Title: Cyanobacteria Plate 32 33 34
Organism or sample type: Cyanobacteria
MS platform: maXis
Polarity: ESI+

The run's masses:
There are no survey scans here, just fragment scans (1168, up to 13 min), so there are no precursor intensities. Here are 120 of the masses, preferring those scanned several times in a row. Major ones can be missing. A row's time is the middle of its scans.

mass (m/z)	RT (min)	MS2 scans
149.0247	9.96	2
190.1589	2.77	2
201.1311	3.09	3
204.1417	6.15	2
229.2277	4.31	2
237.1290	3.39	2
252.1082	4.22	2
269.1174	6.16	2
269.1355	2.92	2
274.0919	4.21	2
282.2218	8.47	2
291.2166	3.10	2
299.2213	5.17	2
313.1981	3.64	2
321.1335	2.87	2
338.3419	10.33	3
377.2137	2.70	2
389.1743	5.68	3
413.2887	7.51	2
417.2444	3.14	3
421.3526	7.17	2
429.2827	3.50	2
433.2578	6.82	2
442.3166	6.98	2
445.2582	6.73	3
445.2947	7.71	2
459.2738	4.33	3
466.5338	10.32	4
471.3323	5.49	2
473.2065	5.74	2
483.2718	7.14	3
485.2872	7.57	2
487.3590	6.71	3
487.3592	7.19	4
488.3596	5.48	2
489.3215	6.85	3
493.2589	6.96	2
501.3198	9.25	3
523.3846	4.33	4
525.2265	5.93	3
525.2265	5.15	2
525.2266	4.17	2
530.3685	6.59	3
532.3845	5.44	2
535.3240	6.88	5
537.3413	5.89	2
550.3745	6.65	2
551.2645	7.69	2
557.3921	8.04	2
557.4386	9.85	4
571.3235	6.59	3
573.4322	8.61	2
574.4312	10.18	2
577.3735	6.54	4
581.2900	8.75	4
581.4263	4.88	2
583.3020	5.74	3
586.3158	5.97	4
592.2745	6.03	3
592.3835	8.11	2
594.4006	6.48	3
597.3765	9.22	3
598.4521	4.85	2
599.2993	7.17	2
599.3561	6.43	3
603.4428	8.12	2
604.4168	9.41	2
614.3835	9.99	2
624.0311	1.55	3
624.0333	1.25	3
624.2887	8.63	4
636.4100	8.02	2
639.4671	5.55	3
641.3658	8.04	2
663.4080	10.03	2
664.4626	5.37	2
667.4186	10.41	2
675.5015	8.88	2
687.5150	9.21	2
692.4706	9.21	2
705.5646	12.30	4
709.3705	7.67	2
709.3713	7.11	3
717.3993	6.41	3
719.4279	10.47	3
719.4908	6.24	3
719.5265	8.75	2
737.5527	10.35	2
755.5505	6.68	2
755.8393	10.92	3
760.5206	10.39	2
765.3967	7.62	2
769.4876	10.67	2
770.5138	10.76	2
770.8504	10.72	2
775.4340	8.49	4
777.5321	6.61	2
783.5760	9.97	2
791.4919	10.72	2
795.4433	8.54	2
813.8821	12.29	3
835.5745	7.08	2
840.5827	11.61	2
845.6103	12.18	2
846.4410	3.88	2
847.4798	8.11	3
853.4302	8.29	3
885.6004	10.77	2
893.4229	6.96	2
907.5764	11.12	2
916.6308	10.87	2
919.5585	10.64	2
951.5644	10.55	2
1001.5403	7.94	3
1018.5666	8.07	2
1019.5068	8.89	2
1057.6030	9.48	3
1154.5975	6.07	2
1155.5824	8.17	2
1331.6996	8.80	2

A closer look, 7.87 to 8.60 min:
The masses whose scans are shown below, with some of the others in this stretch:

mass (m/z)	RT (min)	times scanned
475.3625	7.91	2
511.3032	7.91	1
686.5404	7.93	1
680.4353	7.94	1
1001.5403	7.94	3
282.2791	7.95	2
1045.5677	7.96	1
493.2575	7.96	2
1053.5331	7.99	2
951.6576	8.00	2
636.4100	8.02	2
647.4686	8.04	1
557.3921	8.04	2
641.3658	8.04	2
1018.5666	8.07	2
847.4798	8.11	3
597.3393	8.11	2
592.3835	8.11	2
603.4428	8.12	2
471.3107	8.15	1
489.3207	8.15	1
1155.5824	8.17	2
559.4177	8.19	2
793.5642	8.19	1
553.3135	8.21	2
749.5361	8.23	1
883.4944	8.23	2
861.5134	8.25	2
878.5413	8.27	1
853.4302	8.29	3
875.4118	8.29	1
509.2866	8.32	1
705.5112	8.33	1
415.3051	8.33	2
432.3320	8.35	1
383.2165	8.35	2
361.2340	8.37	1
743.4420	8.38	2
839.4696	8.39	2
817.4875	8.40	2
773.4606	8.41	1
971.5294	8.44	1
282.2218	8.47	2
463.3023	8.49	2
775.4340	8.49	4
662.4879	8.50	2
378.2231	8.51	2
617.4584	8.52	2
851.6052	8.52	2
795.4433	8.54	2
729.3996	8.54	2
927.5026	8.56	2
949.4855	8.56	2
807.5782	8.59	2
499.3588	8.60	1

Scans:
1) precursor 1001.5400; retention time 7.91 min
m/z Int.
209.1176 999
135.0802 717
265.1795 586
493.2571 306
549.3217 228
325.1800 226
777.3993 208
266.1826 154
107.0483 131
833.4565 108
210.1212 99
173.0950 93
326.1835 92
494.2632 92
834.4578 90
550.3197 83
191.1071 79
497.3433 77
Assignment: Best ion formula, uncertain: C61H77O12+.
Fragment ions:
- 107.0483 = C7H7O+
- 173.0950 = C12H13O+
- 191.1071 = C12H15O2+
- 209.1176 = C12H17O3+
- 265.1795 = C16H25O3+
- 325.1800 = C21H25O3+
- 493.2571 = C30H37O6+
- 497.3433 = C35H45O2+
- 777.3993 = C48H57O9+
- 833.4565 = C52H65O9+

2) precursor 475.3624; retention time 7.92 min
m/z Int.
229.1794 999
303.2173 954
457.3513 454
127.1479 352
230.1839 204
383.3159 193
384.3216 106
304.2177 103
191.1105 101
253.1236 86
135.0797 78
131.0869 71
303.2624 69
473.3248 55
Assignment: C26H51O7+; most likely C26H50O7 as [M+H]+. No structure assigned.
Fragment ions:
- 127.1479 = C9H19+
- 229.1794 = C13H25O3+
- 303.2173 = C16H31O5+
- 383.3159 = C23H43O4+ (loss of C3H8O3)
- 457.3513 = C26H49O6+ (loss of H2O)

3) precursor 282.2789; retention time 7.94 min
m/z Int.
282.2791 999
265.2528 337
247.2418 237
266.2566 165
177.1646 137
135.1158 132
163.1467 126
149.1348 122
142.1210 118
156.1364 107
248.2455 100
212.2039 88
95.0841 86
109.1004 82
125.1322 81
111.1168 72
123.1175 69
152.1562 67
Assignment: C18H36NO+; most likely C18H35NO as [M+H]+. No structure assigned.

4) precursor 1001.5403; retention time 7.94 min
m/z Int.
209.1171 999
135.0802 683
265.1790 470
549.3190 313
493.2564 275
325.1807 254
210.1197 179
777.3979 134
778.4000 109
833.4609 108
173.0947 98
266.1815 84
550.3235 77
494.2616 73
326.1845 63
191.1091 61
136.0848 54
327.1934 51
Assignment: Best ion formula, uncertain: C61H77O12+.
Fragment ions:
- 209.1171 = C12H17O3+
- 265.1790 = C16H25O3+
- 325.1807 = C21H25O3+
- 327.1934 = C21H27O3+
- 493.2564 = C30H37O6+
- 777.3979 = C48H57O9+
- 833.4609 = C52H65O9+

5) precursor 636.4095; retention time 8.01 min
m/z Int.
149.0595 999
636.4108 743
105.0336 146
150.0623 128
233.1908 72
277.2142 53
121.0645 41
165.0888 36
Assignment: C35H58NO9+; most likely C35H54O9 as [M+NH4]+. No structure assigned. Class: Benzene and substituted derivatives.
Candidates for C35H54O9 [M+NH4]+, with the chance of each:
- CC(C)(C)CC(C)(C)c1ccc(OCCOCCOCCOCCOCCOCCOCCOC(=O)c2ccccc2)cc1 (in silico): 17%
- CCCCCCCCc1ccc(OCCOCCOCCOCCOCCOCCOCCOC(=O)c2ccccc2)cc1: 4%
- none of these: 79%
Fragment ions:
- 105.0336 = C7H5O+
- 121.0645 = C8H9O+
- 149.0595 = C9H9O2+
- 233.1908 = C16H25O+
- 277.2142 = C18H29O2+
- 636.4108 = C35H58NO9+ precursor

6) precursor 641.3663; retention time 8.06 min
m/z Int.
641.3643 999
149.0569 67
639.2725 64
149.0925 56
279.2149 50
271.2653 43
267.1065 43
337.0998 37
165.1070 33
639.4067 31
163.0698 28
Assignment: Elutes with scan 5, and together they fit one molecule, C35H54O9, as [M+NH4]+ there and [M+Na]+ here. That would make the ion C35H54NaO9+.

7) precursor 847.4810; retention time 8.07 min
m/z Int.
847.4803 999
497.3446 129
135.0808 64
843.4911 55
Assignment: Best ion formula, uncertain: C44H72NaO14+.

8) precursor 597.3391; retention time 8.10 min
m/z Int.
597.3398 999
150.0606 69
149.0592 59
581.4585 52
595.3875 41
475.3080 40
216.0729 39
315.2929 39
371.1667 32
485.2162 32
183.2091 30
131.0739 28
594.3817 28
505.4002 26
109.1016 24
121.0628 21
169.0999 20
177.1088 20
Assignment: Ion formula C33H50NaO8+; adduct and structure open. This ion alone may not settle the call.

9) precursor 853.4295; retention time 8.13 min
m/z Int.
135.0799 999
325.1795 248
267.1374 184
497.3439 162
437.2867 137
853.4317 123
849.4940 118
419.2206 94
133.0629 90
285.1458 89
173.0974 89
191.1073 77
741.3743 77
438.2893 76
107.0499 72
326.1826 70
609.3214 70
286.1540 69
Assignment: Best ion formula, uncertain: C54H61O9+.
Candidates for C54H60O9 [M+H]+, with the chance of each:
- CC1(C)c2ccc(cc2)OCC(O)COc2ccc(cc2)C(C)(C)c2ccc(cc2)OCC(O)COc2ccc(cc2)C(C)(C)c2ccc(cc2)OCC(O)COc2ccc1cc2: 21%
- C=C(C)c1ccc(OCC(O)COc2ccc(C(C)(C)c3ccc(OCC(O)COc4ccc(C(C)(C)c5ccc(OCC(O)COc6ccccc6)cc5)cc4)cc3)cc2)cc1 (in silico): 5%
- CC(C)(c1ccc(O)cc1)c1ccc(OCC(O)COc2ccc(C(C)(C)c3ccc(OCC(O)COc4ccc(C(C)(C)c5ccc(OCC6CO6)cc5)cc4)cc3)cc2)cc1 (in silico): 4%
- none of these: 70%
Fragment ions:
- 107.0499 = C7H7O+
- 191.1073 = C12H15O2+
- 267.1374 = C18H19O2+
- 325.1795 = C21H25O3+
- 419.2206 = C27H31O4+
- 437.2867 = C25H41O6+
- 609.3214 = C39H45O6+
- 741.3743 = C48H53O7+
- 853.4317 = C54H61O9+ precursor

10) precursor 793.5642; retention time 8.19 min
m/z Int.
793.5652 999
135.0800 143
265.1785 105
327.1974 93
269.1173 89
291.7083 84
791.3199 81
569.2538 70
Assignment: Best ion formula, uncertain: C40H82NaO13+. This ion alone may not settle the call.
Fragment ions:
- 269.1173 = C17H17O3+
- 327.1974 = C21H27O3+
- 793.5652 = C40H82NaO13+ precursor

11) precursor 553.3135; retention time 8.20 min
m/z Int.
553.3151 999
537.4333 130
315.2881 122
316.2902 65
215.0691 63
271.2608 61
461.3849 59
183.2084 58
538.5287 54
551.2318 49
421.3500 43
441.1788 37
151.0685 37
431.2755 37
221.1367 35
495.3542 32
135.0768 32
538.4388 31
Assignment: Ion formula C31H46NaO7+; adduct and structure open. This ion alone may not settle the call.

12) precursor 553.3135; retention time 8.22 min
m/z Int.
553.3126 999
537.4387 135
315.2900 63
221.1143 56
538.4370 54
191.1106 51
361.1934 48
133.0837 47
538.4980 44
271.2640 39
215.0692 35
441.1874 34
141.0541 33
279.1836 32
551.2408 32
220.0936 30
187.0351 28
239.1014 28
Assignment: Ion formula C31H46NaO7+; adduct and structure open. This ion alone may not settle the call.

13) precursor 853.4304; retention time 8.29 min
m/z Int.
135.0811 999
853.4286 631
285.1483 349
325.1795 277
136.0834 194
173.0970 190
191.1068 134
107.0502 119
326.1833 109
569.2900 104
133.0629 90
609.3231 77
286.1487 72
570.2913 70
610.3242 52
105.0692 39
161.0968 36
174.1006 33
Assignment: Best ion formula, uncertain: C54H61O9+.
Candidates for C54H60O9 [M+H]+, with the chance of each:
- CC1(C)c2ccc(cc2)OCC(O)COc2ccc(cc2)C(C)(C)c2ccc(cc2)OCC(O)COc2ccc(cc2)C(C)(C)c2ccc(cc2)OCC(O)COc2ccc1cc2: 21%
- C=C(C)c1ccc(OCC(O)COc2ccc(C(C)(C)c3ccc(OCC(O)COc4ccc(C(C)(C)c5ccc(OCC(O)COc6ccccc6)cc5)cc4)cc3)cc2)cc1 (in silico): 5%
- CC(C)(c1ccc(O)cc1)c1ccc(OCC(O)COc2ccc(C(C)(C)c3ccc(OCC(O)COc4ccc(C(C)(C)c5ccc(OCC6CO6)cc5)cc4)cc3)cc2)cc1 (in silico): 4%
- none of these: 70%
Fragment ions:
- 173.0970 = C12H13O+
- 191.1068 = C12H15O2+
- 285.1483 = C18H21O3+
- 325.1795 = C21H25O3+
- 569.2900 = C36H41O6+
- 609.3231 = C39H45O6+
- 853.4286 = C54H61O9+ precursor

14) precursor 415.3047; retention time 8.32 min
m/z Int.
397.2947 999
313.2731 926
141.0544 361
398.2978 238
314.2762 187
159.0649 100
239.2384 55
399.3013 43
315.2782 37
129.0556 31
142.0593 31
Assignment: Best ion formula, uncertain: C23H43O6+.
Fragment ions:
- 141.0544 = C7H9O3+
- 159.0649 = C7H11O4+
- 239.2384 = C16H31O+
- 313.2731 = C19H37O3+
- 397.2947 = C23H41O5+ (loss of H2O)

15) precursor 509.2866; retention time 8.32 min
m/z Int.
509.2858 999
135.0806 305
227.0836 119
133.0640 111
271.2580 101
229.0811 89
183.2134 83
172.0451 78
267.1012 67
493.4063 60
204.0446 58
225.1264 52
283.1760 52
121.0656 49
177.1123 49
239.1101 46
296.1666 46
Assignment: Best ion formula, uncertain: C29H42NaO6+. This ion alone may not settle the call.
Fragment ions:
- 121.0656 = C8H9O+
- 133.0640 = C9H9O+
- 267.1012 = C17H15O3+
- 509.2858 = C29H42NaO6+ precursor

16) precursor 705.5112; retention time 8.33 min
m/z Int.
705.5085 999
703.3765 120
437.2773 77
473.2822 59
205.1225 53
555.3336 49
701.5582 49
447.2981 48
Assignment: Best ion formula, uncertain: C36H74NaO11+. This ion alone may not settle the call.

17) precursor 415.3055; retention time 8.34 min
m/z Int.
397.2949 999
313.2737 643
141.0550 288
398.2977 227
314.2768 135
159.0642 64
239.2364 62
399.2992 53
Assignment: Best ion formula, uncertain: C23H43O6+.
Fragment ions:
- 141.0550 = C7H9O3+
- 159.0642 = C7H11O4+
- 239.2364 = C16H31O+
- 313.2737 = C19H37O3+
- 397.2949 = C23H41O5+ (loss of H2O)

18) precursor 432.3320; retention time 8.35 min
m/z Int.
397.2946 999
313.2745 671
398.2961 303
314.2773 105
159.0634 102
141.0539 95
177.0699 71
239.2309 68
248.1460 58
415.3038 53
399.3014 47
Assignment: Best ion formula, uncertain: C23H46NO6+.
Fragment ions:
- 141.0539 = C7H9O3+
- 313.2745 = C19H37O3+
- 397.2946 = C23H41O5+ (loss of H2O + NH3)
- 415.3038 = C23H43O6+ (loss of NH3)

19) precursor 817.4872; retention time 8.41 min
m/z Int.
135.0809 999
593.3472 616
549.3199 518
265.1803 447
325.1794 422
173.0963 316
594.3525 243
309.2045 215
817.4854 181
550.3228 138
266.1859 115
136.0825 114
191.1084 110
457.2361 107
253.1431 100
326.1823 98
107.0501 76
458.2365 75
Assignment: Small ions: 107.0501 C7H7O+. Formula: undetermined. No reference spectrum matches.

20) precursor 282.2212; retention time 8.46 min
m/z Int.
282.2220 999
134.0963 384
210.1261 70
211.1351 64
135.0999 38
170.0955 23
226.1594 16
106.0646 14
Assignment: [M+H]+ of C20H27N; best candidate, uncertain: N-phenyl-4-(2,4,4-trimethylpentan-2-yl)aniline, CC(C)(C)CC(C)(C)c1ccc(Nc2ccccc2)cc1. Class: Benzene and substituted derivatives.
Candidates for C20H27N [M+H]+, with the chance of each:
- N-phenyl-4-(2,4,4-trimethylpentan-2-yl)aniline, CC(C)(C)CC(C)(C)c1ccc(Nc2ccccc2)cc1: 57%
- DBDPA, CC(C)(C)c1ccc(Nc2ccc(C(C)(C)C)cc2)cc1: 10%
- 4-(2-methylheptan-2-yl)-N-phenylaniline, CCCCCC(C)(C)c1ccc(Nc2ccccc2)cc1: 6%
- none of these: 27%
Fragment ions:
- 134.0963 = C9H12N+
- 170.0955 = C12H12N+
- 211.1351 = C15H17N+•
- 226.1594 = C16H20N+ (loss of C4H8)
- 282.2220 = C20H28N+ precursor

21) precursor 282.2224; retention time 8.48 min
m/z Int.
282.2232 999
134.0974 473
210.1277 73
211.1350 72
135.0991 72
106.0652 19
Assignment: Ion formula C20H28N+; adduct and structure open. Class: Benzene and substituted derivatives.
Fragment ions:
- 134.0974 = C9H12N+
- 210.1277 = C15H16N+ (loss of C5H12)
- 211.1350 = C15H17N+•
- 282.2232 = C20H28N+ precursor

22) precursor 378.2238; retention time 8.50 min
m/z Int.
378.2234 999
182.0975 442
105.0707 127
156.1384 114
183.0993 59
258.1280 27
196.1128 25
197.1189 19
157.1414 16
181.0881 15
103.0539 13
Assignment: [M+H]+ of C28H27N; best candidate, uncertain: 4-(1-phenylethyl)-N-[4-(1-phenylethyl)phenyl]aniline, CC(c1ccccc1)c1ccc(Nc2ccc(C(C)c3ccccc3)cc2)cc1. Class: Benzene and substituted derivatives.
Candidates for C28H27N [M+H]+, with the chance of each:
- 4-(1-phenylethyl)-N-[4-(1-phenylethyl)phenyl]aniline, CC(c1ccccc1)c1ccc(Nc2ccc(C(C)c3ccccc3)cc2)cc1: 68%
- none of these: 32%
Fragment ions:
- 105.0707 = C8H9+
- 182.0975 = C13H12N+
- 196.1128 = C14H14N+
- 258.1280 = C19H16N+
- 378.2234 = C28H28N+ precursor

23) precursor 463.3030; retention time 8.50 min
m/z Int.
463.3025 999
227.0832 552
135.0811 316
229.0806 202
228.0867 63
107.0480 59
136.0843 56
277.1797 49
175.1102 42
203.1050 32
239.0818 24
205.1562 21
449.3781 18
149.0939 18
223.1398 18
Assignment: Best ion formula, uncertain: C25H44NaO6+.
Fragment ions:
- 107.0480 = C7H7O+
- 175.1102 = C10H16NaO+
- 203.1050 = C11H16NaO2+
- 277.1797 = C17H25O3+
- 463.3025 = C25H44NaO6+ precursor

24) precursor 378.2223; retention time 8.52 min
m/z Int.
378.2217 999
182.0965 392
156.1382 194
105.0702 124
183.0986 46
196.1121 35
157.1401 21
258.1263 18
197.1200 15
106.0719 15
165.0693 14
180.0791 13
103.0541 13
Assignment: [M+H]+ of C28H27N; best candidate, uncertain: 4-(1-phenylethyl)-N-[4-(1-phenylethyl)phenyl]aniline, CC(c1ccccc1)c1ccc(Nc2ccc(C(C)c3ccccc3)cc2)cc1. Class: Benzene and substituted derivatives.
Candidates for C28H27N [M+H]+, with the chance of each:
- 4-(1-phenylethyl)-N-[4-(1-phenylethyl)phenyl]aniline, CC(c1ccccc1)c1ccc(Nc2ccc(C(C)c3ccccc3)cc2)cc1: 67%
- none of these: 33%
Fragment ions:
- 105.0702 = C8H9+
- 182.0965 = C13H12N+
- 196.1121 = C14H14N+
- 258.1263 = C19H16N+
- 378.2217 = C28H28N+ precursor

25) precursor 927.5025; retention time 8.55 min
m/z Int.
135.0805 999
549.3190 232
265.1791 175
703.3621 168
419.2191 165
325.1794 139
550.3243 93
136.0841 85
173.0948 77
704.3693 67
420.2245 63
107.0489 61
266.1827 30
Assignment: Best ion formula, uncertain: C54H67N6O8+.
Fragment ions:
- 107.0489 = C7H7O+
- 265.1791 = C16H25O3+
- 325.1794 = C21H25O3+

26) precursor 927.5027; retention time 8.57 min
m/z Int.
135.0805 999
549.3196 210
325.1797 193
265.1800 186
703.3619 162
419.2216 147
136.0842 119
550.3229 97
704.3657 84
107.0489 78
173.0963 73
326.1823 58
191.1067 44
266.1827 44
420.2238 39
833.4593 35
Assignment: Best ion formula, uncertain: C54H67N6O8+.
Fragment ions:
- 107.0489 = C7H7O+
- 173.0963 = C12H13O+
- 191.1067 = C12H15O2+
- 265.1800 = C16H25O3+
- 325.1797 = C21H25O3+

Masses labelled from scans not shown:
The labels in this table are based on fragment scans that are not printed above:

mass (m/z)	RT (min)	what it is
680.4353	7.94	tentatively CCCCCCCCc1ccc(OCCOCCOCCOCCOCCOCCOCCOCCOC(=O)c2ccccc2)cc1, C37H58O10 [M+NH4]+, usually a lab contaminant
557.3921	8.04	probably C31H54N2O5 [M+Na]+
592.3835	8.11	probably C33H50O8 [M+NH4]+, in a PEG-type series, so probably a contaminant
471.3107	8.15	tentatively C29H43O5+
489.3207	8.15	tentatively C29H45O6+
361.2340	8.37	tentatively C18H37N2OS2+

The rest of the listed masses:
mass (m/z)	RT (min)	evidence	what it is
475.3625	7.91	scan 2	probably C26H50O7 [M+H]+
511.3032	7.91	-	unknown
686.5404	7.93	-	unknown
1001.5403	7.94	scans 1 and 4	tentatively C61H77O12+
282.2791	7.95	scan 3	probably C18H35NO [M+H]+
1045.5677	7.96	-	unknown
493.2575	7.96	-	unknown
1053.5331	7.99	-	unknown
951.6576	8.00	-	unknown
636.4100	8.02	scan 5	probably C35H54O9 [M+NH4]+, in a PEG-type series, so probably a contaminant
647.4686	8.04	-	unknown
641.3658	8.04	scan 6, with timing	probably [M+Na]+ of the molecule that gives 636.4100 (C35H54O9), in a PEG-type series, so probably a contaminant
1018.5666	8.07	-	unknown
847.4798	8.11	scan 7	tentatively C44H72NaO14+
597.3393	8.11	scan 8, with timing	probably [M+Na]+ of the molecule that gives 592.3835 (C33H50O8), in a PEG-type series, so probably a contaminant
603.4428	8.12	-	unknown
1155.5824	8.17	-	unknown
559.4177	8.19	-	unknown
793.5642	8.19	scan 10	tentatively C40H82NaO13+
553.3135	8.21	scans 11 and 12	probably C31H46NaO7+
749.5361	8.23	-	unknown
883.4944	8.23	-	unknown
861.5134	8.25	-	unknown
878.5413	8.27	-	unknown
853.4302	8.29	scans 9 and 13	tentatively C54H61O9+
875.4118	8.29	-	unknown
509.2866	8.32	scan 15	tentatively C29H42NaO6+
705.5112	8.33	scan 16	tentatively C36H74NaO11+
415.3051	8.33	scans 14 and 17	tentatively C23H43O6+
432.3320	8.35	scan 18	tentatively C23H46NO6+
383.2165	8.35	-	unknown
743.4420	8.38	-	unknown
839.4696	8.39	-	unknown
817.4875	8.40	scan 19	unknown
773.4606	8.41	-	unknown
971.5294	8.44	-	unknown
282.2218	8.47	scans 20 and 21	tentatively N-phenyl-4-(2,4,4-trimethylpentan-2-yl)aniline, C20H27N [M+H]+, usually a lab contaminant
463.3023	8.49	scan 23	tentatively C25H44NaO6+
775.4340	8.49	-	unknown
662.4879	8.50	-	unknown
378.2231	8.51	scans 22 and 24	tentatively 4-(1-phenylethyl)-N-[4-(1-phenylethyl)phenyl]aniline, C28H27N [M+H]+, usually a lab contaminant
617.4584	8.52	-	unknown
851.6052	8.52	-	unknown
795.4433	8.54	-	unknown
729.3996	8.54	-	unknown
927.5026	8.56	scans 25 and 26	tentatively C54H67N6O8+
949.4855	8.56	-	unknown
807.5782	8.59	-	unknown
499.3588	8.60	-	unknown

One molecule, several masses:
- At 8.02 min, 2 masses probably come from one molecule, C35H54O9, in a PEG-type series, so probably a contaminant: 636.4100 [M+NH4]+ and 641.3658 [M+Na]+.
- At 8.11 min, 2 masses probably come from one molecule, C33H50O8, in a PEG-type series, so probably a contaminant: 592.3835 [M+NH4]+ and 597.3393 [M+Na]+.